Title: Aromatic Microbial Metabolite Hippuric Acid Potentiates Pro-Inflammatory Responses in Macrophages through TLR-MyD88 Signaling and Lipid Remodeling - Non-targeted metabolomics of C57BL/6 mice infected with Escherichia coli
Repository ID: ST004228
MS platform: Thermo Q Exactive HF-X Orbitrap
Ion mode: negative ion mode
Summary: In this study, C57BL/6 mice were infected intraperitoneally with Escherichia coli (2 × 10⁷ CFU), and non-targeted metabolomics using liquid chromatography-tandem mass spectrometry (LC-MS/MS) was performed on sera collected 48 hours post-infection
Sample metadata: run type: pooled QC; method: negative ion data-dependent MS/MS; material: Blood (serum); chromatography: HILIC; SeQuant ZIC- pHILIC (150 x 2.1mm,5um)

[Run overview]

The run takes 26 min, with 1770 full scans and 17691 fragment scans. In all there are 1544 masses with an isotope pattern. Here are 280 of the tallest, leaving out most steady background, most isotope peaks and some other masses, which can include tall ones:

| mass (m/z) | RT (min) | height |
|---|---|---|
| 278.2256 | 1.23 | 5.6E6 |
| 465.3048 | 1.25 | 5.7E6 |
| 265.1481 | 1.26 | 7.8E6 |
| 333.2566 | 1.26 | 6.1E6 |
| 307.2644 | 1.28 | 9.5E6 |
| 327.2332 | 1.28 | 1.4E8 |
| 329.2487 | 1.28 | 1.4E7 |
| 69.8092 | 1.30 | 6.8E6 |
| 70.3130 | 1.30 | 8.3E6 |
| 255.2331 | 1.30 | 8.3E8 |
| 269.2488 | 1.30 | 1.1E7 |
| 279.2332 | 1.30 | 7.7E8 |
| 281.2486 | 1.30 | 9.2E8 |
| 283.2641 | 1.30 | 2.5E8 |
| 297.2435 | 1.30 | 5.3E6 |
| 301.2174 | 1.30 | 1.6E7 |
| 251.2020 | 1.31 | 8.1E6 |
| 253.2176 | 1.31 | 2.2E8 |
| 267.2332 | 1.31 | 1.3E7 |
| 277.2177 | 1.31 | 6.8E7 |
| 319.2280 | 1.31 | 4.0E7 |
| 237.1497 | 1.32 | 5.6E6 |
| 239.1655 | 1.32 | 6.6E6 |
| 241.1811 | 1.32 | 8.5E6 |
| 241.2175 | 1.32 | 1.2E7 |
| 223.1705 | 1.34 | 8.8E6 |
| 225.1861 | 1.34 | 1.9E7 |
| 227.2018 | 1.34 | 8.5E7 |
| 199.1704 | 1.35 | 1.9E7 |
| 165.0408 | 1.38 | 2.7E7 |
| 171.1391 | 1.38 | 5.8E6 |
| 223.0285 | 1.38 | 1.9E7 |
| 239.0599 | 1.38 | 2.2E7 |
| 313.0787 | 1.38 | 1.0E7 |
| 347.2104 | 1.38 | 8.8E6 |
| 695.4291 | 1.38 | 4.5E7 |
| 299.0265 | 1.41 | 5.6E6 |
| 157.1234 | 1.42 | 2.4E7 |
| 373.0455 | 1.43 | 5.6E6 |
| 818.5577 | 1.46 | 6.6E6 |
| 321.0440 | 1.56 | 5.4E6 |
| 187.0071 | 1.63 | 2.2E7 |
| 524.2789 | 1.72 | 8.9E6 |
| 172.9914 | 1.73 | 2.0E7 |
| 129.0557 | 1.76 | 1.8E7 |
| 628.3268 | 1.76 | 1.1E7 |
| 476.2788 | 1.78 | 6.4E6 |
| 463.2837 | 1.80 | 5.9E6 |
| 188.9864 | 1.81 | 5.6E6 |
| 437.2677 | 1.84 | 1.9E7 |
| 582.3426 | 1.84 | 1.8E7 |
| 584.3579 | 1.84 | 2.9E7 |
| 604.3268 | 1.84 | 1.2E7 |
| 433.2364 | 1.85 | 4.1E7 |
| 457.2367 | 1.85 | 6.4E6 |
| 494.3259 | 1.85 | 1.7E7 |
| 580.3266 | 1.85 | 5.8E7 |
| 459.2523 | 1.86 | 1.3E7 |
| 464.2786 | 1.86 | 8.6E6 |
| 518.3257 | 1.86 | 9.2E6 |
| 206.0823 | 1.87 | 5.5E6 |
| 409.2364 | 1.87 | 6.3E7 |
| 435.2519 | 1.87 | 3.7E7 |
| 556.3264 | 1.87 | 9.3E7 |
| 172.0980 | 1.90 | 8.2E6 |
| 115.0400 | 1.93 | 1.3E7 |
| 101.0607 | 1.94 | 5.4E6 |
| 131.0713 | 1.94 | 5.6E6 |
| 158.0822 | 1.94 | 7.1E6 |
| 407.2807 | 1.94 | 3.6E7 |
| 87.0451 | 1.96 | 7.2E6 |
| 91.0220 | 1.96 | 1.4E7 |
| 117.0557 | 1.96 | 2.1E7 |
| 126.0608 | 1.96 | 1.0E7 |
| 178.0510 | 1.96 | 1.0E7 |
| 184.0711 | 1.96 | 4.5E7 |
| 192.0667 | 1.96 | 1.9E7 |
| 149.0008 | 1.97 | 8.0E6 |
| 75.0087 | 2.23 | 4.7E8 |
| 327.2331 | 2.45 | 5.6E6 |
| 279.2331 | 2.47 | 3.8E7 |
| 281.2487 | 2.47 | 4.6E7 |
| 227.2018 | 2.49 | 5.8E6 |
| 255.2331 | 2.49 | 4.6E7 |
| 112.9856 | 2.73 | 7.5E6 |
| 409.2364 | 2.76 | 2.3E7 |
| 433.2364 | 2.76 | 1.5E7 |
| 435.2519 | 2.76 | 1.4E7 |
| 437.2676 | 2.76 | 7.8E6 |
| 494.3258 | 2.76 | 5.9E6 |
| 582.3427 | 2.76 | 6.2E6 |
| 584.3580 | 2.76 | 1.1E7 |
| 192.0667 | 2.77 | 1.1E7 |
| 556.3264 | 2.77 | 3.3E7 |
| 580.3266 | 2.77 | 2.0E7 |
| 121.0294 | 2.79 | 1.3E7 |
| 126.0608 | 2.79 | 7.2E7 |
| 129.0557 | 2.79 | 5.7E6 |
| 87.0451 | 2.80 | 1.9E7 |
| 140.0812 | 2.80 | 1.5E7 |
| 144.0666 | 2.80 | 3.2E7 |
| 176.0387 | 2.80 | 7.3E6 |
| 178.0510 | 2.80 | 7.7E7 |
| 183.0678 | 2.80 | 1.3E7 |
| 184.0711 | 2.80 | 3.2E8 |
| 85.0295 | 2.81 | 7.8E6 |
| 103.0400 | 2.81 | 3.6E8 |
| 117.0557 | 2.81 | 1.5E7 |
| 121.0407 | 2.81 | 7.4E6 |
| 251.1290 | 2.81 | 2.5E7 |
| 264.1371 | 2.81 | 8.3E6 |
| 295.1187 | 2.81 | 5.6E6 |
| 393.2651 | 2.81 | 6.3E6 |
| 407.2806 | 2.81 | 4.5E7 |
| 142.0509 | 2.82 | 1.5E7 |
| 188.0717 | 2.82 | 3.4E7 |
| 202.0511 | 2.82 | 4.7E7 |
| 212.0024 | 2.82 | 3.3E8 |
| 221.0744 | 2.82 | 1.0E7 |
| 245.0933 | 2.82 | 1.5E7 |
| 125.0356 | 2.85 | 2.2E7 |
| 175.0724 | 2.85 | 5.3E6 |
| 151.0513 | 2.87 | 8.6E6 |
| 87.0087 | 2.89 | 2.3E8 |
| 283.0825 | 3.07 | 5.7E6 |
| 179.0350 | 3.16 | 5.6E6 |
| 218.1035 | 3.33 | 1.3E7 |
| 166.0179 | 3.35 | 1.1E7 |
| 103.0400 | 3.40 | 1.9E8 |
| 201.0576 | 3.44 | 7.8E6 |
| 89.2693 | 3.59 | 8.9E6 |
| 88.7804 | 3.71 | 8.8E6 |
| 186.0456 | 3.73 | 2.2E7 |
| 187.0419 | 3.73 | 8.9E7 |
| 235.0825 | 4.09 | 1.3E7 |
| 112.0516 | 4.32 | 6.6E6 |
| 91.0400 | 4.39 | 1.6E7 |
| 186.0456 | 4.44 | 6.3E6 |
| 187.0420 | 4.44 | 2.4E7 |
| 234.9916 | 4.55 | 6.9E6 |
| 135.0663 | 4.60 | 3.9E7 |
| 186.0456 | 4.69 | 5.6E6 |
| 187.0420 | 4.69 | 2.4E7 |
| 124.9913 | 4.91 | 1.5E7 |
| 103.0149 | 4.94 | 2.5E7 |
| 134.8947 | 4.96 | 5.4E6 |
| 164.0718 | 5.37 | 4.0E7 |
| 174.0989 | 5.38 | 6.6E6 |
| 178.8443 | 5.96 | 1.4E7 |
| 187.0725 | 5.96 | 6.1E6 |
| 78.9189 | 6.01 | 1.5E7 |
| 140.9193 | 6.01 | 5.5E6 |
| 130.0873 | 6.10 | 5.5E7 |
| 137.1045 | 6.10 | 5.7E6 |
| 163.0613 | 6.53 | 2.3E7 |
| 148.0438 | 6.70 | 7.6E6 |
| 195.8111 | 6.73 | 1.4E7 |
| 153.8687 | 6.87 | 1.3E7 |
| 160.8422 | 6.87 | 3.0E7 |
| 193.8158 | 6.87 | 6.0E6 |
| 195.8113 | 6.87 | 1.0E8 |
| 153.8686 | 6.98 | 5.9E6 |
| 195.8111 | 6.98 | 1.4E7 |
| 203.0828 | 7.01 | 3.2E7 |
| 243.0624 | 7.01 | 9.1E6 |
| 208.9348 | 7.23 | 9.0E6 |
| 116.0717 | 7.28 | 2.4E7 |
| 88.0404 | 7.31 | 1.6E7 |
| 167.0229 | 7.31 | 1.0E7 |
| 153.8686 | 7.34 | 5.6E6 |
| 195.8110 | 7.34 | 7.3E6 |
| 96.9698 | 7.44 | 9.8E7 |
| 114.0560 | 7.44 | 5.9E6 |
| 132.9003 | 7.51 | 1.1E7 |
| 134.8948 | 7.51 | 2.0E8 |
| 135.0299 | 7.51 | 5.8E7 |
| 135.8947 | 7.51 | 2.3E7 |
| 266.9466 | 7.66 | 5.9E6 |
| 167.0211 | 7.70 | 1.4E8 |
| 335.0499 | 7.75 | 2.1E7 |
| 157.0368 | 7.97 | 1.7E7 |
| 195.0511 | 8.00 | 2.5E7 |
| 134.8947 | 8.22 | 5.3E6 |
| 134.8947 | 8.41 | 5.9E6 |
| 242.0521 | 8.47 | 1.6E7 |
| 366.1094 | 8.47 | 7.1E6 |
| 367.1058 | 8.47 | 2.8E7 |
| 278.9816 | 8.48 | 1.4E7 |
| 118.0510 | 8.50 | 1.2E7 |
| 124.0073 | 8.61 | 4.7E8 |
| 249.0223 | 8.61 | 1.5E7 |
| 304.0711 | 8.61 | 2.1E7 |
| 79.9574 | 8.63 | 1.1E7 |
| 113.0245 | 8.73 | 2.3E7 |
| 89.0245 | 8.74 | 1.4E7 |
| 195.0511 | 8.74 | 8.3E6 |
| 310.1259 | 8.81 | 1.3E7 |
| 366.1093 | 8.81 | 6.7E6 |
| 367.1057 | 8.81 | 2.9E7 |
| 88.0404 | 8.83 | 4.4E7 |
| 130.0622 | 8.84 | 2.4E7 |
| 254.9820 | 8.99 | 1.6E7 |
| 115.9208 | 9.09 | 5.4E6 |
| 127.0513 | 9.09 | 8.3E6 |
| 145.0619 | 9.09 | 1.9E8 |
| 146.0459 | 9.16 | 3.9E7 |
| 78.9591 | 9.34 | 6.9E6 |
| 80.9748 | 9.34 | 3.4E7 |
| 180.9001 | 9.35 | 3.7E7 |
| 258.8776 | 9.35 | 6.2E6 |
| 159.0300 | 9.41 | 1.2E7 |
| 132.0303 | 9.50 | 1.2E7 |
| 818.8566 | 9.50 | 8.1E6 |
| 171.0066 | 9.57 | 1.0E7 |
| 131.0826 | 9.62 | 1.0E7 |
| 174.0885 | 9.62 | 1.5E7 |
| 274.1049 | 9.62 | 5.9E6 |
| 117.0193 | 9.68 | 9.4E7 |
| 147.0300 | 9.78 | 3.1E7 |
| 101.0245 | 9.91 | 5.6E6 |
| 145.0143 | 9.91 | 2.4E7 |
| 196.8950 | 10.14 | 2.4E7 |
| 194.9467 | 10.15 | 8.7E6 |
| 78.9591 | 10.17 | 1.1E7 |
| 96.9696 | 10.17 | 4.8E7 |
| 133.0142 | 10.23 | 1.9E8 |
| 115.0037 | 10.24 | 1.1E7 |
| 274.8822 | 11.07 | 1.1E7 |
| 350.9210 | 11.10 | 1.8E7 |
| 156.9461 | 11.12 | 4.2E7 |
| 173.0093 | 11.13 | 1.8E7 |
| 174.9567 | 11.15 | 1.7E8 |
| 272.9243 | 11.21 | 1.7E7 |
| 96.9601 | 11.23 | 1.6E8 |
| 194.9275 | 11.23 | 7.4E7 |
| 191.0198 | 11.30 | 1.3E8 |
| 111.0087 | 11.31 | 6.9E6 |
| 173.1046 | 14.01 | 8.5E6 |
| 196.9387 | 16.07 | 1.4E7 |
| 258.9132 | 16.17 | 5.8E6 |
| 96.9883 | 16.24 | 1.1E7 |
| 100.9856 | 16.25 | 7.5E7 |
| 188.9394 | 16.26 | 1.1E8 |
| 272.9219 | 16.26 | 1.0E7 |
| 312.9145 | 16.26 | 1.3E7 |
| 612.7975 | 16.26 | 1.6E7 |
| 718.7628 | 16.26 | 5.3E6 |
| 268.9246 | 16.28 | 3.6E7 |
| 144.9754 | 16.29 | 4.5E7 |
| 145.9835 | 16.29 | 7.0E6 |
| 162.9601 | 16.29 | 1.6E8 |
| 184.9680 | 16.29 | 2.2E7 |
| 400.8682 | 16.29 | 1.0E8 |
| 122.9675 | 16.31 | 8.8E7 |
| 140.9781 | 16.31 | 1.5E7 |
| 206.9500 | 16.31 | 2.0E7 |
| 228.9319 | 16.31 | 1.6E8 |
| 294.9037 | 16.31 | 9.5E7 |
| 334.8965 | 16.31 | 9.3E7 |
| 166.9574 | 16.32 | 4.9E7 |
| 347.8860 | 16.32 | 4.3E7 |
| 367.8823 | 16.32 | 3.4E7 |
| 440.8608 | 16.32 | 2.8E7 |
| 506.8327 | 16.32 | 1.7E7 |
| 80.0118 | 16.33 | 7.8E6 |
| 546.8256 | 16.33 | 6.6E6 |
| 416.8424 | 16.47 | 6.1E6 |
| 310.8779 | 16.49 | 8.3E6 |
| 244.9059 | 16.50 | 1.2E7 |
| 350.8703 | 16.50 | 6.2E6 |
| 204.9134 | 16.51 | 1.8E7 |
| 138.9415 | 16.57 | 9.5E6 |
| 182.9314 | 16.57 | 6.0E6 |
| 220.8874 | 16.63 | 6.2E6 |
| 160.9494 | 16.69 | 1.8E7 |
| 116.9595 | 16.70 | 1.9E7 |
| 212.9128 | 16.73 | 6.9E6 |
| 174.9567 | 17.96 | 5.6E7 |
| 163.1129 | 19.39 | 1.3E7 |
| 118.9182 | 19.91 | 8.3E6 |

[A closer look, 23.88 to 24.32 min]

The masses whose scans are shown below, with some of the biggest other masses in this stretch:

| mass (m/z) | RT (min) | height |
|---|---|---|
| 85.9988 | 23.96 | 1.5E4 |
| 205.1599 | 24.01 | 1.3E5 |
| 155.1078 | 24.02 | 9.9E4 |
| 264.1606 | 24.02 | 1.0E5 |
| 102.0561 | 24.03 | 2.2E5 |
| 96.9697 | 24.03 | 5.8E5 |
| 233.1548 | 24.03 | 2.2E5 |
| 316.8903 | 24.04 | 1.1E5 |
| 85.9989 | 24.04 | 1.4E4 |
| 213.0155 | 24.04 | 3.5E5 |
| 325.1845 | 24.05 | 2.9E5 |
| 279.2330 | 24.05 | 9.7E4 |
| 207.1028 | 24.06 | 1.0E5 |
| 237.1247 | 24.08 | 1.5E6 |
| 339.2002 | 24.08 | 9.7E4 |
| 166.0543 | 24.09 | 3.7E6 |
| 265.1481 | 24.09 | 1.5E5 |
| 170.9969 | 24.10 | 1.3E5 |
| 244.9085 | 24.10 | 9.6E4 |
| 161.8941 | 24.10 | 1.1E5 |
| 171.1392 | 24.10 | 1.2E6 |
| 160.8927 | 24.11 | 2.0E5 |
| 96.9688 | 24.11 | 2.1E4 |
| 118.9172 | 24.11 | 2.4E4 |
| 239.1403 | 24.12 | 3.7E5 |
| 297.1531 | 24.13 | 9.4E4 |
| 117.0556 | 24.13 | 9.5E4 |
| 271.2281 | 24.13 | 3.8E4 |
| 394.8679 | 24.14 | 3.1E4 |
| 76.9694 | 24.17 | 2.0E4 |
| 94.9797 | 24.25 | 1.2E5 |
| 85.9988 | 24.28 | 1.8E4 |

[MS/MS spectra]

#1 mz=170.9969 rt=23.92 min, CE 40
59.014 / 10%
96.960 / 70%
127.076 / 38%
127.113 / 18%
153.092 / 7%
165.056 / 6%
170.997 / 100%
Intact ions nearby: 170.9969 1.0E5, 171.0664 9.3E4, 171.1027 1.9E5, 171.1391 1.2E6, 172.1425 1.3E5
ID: Ion formula C3H7O6S-; adduct and structure open. Class: Organic sulfuric acids and derivatives.
Peak assignments:
170.997: C3H7O6S- (precursor)
96.960: HO4S- (C3H6O2 lost)
59.014: C2H3O2-

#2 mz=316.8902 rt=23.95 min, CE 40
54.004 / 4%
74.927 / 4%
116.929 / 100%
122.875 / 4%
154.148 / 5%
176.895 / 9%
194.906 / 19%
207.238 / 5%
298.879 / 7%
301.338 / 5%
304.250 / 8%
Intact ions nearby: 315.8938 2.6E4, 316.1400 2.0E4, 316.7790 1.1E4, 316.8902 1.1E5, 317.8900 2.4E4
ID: Reads as inorganic or metal-containing ion.

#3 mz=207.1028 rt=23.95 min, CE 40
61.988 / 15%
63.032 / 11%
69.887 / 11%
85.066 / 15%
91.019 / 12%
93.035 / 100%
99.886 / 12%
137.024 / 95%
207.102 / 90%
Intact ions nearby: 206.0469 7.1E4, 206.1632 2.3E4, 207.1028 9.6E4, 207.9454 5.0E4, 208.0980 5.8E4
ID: Ion formula C12H15O3-; adduct and structure open. Class: Benzene and substituted derivatives.
Peak assignments:
207.102: C12H15O3- (precursor)
137.024: C7H5O3- (C5H10 lost)
93.035: C6H5O-
85.066: C5H9O-

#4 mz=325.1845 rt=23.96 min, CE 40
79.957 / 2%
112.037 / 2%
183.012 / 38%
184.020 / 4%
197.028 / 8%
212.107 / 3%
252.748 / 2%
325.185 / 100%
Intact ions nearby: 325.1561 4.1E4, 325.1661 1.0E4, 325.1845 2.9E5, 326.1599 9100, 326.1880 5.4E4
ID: [M-H]- of C18H30O3S; a weak lead is 4-dodecan-6-ylbenzenesulfonic acid, CCCCCCC(CCCCC)c1ccc(S(=O)(=O)O)cc1 or something close to it.
Peak assignments:
325.185: C18H29O3S- (precursor)
197.028: C9H9O3S-
184.020: C8H8O3S-•
183.012: C8H7O3S-

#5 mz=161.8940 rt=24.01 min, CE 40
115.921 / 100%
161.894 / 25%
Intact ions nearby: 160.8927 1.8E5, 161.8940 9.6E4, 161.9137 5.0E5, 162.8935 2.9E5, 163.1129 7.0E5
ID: Reads as inorganic or metal-containing ion. The spectrum may be mixed.

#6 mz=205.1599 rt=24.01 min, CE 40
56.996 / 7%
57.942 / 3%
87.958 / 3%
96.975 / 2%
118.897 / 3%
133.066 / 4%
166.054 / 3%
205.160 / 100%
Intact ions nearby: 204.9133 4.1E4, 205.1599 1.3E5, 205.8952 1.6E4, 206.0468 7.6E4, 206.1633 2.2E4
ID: Ion C14H21O-, likely [M-H]- of C14H22O; structure open.

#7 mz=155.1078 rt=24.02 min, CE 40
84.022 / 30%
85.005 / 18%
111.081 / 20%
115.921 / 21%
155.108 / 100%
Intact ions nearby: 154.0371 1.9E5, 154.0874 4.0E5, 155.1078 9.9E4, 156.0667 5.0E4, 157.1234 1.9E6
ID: A weak lead: FA 9:1, C9H16O2, [M-H]-. The spectrum may be mixed.
Peak assignments:
155.108: C9H15O2- (precursor)
111.081: C7H11O- (C2H4O lost)

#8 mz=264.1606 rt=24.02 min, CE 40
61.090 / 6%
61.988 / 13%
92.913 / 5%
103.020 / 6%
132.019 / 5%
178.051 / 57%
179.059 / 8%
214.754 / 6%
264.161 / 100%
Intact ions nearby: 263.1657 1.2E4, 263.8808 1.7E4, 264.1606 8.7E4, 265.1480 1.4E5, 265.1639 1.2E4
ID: Best ion formula, uncertain: C15H22NO3-.
Peak assignments:
264.161: C15H22NO3- (precursor)
179.059: C9H9NO3-•
178.051: C9H8NO3- (C6H14 lost)

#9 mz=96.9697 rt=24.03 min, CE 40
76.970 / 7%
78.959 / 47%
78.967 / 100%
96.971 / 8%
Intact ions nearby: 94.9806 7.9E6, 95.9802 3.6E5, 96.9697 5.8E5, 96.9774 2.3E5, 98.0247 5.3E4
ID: Reads as inorganic or metal-containing ion.

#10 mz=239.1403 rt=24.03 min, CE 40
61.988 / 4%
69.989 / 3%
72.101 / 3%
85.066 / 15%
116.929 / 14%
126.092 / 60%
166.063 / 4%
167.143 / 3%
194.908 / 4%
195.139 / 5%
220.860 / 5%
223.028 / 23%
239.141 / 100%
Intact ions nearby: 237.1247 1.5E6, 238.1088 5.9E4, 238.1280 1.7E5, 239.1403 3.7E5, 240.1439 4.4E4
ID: Best ion formula, uncertain: C12H19N2O3-.
Peak assignments:
239.141: C12H19N2O3- (precursor)
126.092: C7H12NO-
85.066: C5H9O-

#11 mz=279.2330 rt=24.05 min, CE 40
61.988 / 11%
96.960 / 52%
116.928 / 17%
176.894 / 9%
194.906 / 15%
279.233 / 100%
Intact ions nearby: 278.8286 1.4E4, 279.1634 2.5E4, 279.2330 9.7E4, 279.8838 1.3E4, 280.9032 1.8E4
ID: Best ion formula, uncertain: C18H31O2-.

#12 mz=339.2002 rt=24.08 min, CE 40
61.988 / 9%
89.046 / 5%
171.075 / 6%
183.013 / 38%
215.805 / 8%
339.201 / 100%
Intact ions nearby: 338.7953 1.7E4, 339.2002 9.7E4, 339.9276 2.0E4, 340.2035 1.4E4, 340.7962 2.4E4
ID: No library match. Ranked ion formulas (unconfirmed): C19H31O3S- 0.16.

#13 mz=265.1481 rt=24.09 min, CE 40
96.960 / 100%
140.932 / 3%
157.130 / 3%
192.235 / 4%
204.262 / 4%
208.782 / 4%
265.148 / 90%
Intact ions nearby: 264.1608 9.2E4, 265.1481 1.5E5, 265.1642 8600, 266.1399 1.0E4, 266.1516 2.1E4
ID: Ion C12H25O4S-, likely [M-H]- of C12H26O4S; structure open. Class: Organic sulfuric acids and derivatives.
Peak assignments:
265.148: C12H25O4S- (precursor)
96.960: HO4S-

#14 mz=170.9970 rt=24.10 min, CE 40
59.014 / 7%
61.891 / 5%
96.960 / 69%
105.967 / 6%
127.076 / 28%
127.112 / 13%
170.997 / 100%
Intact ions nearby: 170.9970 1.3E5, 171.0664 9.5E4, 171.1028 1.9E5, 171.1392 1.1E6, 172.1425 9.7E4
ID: Ion formula C3H7O6S-; adduct and structure open. Class: Organic sulfuric acids and derivatives.
Peak assignments:
170.997: C3H7O6S- (precursor)
96.960: HO4S- (C3H6O2 lost)
59.014: C2H3O2-

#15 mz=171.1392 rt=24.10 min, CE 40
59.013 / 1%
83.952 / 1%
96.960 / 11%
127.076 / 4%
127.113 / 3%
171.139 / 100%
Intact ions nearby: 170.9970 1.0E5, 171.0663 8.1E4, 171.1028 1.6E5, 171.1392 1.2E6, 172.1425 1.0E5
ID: Ion C10H19O2-, likely [M-H]- of C10H20O2; structure open.

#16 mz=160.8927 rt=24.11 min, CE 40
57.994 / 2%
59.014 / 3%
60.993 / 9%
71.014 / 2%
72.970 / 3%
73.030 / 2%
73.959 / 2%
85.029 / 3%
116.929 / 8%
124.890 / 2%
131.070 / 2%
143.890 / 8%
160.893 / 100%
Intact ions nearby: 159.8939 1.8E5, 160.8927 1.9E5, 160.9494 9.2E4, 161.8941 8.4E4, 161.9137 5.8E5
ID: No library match. No confident formula.

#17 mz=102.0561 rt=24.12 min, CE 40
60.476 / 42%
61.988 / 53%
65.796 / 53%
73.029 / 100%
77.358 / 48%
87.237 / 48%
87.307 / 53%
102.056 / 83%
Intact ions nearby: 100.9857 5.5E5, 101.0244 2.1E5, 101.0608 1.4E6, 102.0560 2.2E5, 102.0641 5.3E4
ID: Ion formula C4H8NO2-; adduct and structure open. Some main peaks are unassigned, so the spectrum may be mixed.

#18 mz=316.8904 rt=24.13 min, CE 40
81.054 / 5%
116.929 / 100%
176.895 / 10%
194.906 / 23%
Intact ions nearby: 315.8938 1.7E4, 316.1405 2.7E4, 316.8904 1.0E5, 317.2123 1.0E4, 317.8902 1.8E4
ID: Reads as inorganic or metal-containing ion. This scan alone may not settle the call.

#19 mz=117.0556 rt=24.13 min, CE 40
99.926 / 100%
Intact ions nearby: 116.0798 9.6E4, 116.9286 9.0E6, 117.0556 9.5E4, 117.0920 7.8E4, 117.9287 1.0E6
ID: Best ion formula, uncertain: C5H9O3-. The spectrum may be mixed.

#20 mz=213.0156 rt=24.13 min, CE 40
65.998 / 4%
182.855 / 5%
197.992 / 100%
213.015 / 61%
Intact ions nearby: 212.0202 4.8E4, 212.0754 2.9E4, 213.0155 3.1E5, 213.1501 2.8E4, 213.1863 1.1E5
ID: Ion C7H5N2O6-, likely [M-H]- of C7H6N2O6; structure open.
Peak assignments:
213.015: C7H5N2O6- (precursor)
65.998: C3NO-

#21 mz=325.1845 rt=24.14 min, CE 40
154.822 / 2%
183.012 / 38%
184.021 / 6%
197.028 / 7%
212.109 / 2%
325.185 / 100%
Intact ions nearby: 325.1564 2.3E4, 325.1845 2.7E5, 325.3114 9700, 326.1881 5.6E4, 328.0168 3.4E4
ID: [M-H]- of C18H30O3S; a weak lead is Dodecylbenzenesulfonic acid, CCCCCCCCCCCCc1ccc(S(=O)(=O)O)cc1 or something close to it.
Peak assignments:
325.185: C18H29O3S- (precursor)
197.028: C9H9O3S-
184.021: C8H8O3S-•
183.012: C8H7O3S-

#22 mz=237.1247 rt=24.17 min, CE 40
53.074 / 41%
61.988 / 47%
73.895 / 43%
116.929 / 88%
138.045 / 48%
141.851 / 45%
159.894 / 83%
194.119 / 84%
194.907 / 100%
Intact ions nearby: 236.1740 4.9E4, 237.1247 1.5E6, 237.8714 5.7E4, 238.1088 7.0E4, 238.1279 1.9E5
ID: Ion formula C12H17N2O3-; adduct and structure open. Some main peaks are unassigned, so the spectrum may be mixed.

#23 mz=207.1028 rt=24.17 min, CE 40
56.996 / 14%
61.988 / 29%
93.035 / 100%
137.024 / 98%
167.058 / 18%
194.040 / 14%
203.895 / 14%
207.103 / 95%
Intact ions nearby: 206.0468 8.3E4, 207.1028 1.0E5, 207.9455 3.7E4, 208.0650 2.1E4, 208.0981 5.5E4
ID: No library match. Ranked ion formulas (unconfirmed): C12H15O3- 0.88. Under C12H15O3-: fragment formulas: 137.024 C7H5O3-, 93.035 C6H5O-.

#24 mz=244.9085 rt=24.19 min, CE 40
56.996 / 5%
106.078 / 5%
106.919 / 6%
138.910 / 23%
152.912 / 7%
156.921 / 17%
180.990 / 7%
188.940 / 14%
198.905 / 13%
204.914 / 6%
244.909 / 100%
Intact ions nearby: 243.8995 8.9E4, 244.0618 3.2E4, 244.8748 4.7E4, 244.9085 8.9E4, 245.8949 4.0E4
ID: Reads as inorganic or metal-containing ion. The spectrum may be mixed.

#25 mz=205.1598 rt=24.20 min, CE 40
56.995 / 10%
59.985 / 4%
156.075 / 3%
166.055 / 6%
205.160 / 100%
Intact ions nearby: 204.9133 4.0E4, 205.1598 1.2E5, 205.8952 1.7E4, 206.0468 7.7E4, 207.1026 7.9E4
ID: Ion formula C14H21O-; adduct and structure open. This scan alone may not settle the call.

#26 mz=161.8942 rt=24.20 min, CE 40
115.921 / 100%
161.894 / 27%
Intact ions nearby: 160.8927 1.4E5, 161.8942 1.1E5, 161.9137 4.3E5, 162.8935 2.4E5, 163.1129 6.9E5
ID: Reads as inorganic or metal-containing ion. The spectrum may be mixed.

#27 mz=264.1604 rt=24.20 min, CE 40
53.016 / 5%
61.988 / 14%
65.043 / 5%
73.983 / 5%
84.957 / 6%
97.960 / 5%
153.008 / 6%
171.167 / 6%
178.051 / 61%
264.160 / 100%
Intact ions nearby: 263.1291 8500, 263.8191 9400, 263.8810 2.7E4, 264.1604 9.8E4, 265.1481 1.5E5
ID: Best ion formula, uncertain: C15H22NO3-. This scan alone may not settle the call.
Peak assignments:
264.160: C15H22NO3- (precursor)
178.051: C9H8NO3- (C6H14 lost)

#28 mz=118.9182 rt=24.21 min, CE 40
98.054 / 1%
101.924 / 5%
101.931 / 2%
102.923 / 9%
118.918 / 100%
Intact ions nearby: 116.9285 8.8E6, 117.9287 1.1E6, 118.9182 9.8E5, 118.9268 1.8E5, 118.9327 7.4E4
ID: Reads as inorganic or metal-containing ion.

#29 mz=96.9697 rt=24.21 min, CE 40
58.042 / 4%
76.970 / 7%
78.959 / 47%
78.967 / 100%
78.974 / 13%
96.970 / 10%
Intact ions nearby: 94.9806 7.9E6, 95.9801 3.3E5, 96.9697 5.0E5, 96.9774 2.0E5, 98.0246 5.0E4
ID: Reads as inorganic or metal-containing ion.

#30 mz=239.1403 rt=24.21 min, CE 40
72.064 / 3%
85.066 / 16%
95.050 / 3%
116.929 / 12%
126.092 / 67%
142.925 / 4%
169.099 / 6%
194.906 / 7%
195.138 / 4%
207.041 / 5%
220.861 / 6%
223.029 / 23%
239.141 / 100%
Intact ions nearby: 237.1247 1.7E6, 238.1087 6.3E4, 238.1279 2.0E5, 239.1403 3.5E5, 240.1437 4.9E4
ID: Best ion formula, uncertain: C12H19N2O3-.
Peak assignments:
239.141: C12H19N2O3- (precursor)
169.099: C8H13N2O2- (C4H6O lost)
126.092: C7H12NO-
95.050: C6H7O-
85.066: C5H9O-

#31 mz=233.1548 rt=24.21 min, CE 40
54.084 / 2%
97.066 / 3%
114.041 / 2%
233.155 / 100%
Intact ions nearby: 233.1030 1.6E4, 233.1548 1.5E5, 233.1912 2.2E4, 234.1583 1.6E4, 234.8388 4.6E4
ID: Ion formula C15H21O2-; adduct and structure open.

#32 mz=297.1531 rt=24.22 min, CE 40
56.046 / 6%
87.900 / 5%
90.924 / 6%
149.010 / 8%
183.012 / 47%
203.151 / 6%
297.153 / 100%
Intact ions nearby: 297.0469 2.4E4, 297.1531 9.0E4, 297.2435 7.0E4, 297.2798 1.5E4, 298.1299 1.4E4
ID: Ion formula C16H25O3S-; adduct and structure open. Class: Benzene and substituted derivatives. This scan alone may not settle the call. The spectrum may be mixed.
Peak assignments:
297.153: C16H25O3S- (precursor)
183.012: C8H7O3S-

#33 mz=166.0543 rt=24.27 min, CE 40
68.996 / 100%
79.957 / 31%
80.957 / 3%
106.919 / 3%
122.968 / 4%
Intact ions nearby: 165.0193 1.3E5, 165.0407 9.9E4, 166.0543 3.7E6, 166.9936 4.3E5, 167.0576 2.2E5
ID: Best ion formula, uncertain: C5H12NO3S-. This scan alone may not settle the call. Some main peaks are unassigned, so the spectrum may be mixed.

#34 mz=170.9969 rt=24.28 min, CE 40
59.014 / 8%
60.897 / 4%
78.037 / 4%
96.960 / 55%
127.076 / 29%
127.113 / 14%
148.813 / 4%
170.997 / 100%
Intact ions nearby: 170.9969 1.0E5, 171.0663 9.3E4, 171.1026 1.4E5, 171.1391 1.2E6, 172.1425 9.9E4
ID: Ion formula C3H7O6S-; adduct and structure open.
Peak assignments:
170.997: C3H7O6S- (precursor)
96.960: HO4S- (C3H6O2 lost)
59.014: C2H3O2-

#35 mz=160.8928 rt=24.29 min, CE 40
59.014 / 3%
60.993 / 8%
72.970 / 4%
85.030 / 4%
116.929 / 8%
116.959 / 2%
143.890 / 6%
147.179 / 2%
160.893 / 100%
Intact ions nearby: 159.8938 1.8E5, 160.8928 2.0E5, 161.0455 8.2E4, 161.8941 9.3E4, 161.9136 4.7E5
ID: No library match. No confident formula. The spectrum may be mixed.

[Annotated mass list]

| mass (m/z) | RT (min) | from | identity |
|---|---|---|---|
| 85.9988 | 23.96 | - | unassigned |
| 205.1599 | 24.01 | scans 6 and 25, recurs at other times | probably C14H22O [M-H]- (perhaps background, or a peak's tail) |
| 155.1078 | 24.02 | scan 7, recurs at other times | tentatively FA 9:1, C9H16O2 [M-H]- (the spectrum may be mixed) (perhaps background, or a peak's tail) |
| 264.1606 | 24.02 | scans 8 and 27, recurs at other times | tentatively C15H22NO3- (perhaps background, or a peak's tail) |
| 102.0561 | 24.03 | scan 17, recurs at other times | probably C4H8NO2- (the spectrum may be mixed) (perhaps background, or a peak's tail) |
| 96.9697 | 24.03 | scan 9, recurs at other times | probably an inorganic or metal-containing ion (perhaps background, or a peak's tail) |
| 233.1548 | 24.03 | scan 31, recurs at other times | probably C15H21O2- (perhaps background, or a peak's tail) |
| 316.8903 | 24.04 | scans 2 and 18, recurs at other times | probably an inorganic or metal-containing ion (perhaps background, or a peak's tail) |
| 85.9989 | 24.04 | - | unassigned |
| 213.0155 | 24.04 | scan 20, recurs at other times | probably C7H6N2O6 [M-H]- (perhaps background, or a peak's tail) |
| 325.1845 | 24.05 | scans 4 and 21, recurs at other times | tentatively 4-dodecan-6-ylbenzenesulfonic acid or an isomer, C18H30O3S [M-H]-, usually a lab contaminant (perhaps background, or a peak's tail) |
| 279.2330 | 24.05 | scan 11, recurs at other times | tentatively C18H31O2- (perhaps background, or a peak's tail) |
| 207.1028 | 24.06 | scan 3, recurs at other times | C12H15O3- (perhaps background, or a peak's tail) |
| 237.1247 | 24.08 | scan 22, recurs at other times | probably C12H17N2O3- (the spectrum may be mixed) (perhaps background, or a peak's tail) |
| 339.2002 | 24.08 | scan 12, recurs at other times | unassigned (perhaps background, or a peak's tail) |
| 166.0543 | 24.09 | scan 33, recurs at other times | tentatively C5H12NO3S- (the spectrum may be mixed) (perhaps background, or a peak's tail) |
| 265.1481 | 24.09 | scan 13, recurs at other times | probably C12H26O4S [M-H]- (perhaps background, or a peak's tail) |
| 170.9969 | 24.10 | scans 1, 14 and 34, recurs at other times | C3H7O6S- (perhaps background, or a peak's tail) |
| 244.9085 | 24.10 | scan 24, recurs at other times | probably an inorganic or metal-containing ion (perhaps background, or a peak's tail) |
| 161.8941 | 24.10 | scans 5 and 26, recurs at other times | probably an inorganic or metal-containing ion (perhaps background, or a peak's tail) |
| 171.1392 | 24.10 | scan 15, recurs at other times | probably C10H20O2 [M-H]- (perhaps background, or a peak's tail) |
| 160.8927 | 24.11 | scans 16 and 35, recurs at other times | unassigned (perhaps background, or a peak's tail) |
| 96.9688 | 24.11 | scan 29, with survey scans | probably an isotope peak of 94.9731 |
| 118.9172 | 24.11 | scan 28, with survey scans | probably an isotope peak of 116.9187 |
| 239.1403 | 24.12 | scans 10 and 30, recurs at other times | tentatively C12H19N2O3- (perhaps background, or a peak's tail) |
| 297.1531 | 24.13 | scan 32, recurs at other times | probably C16H25O3S- (the spectrum may be mixed) (perhaps background, or a peak's tail) |
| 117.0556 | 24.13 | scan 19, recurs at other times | tentatively C5H9O3- (the spectrum may be mixed) (perhaps background, or a peak's tail) |
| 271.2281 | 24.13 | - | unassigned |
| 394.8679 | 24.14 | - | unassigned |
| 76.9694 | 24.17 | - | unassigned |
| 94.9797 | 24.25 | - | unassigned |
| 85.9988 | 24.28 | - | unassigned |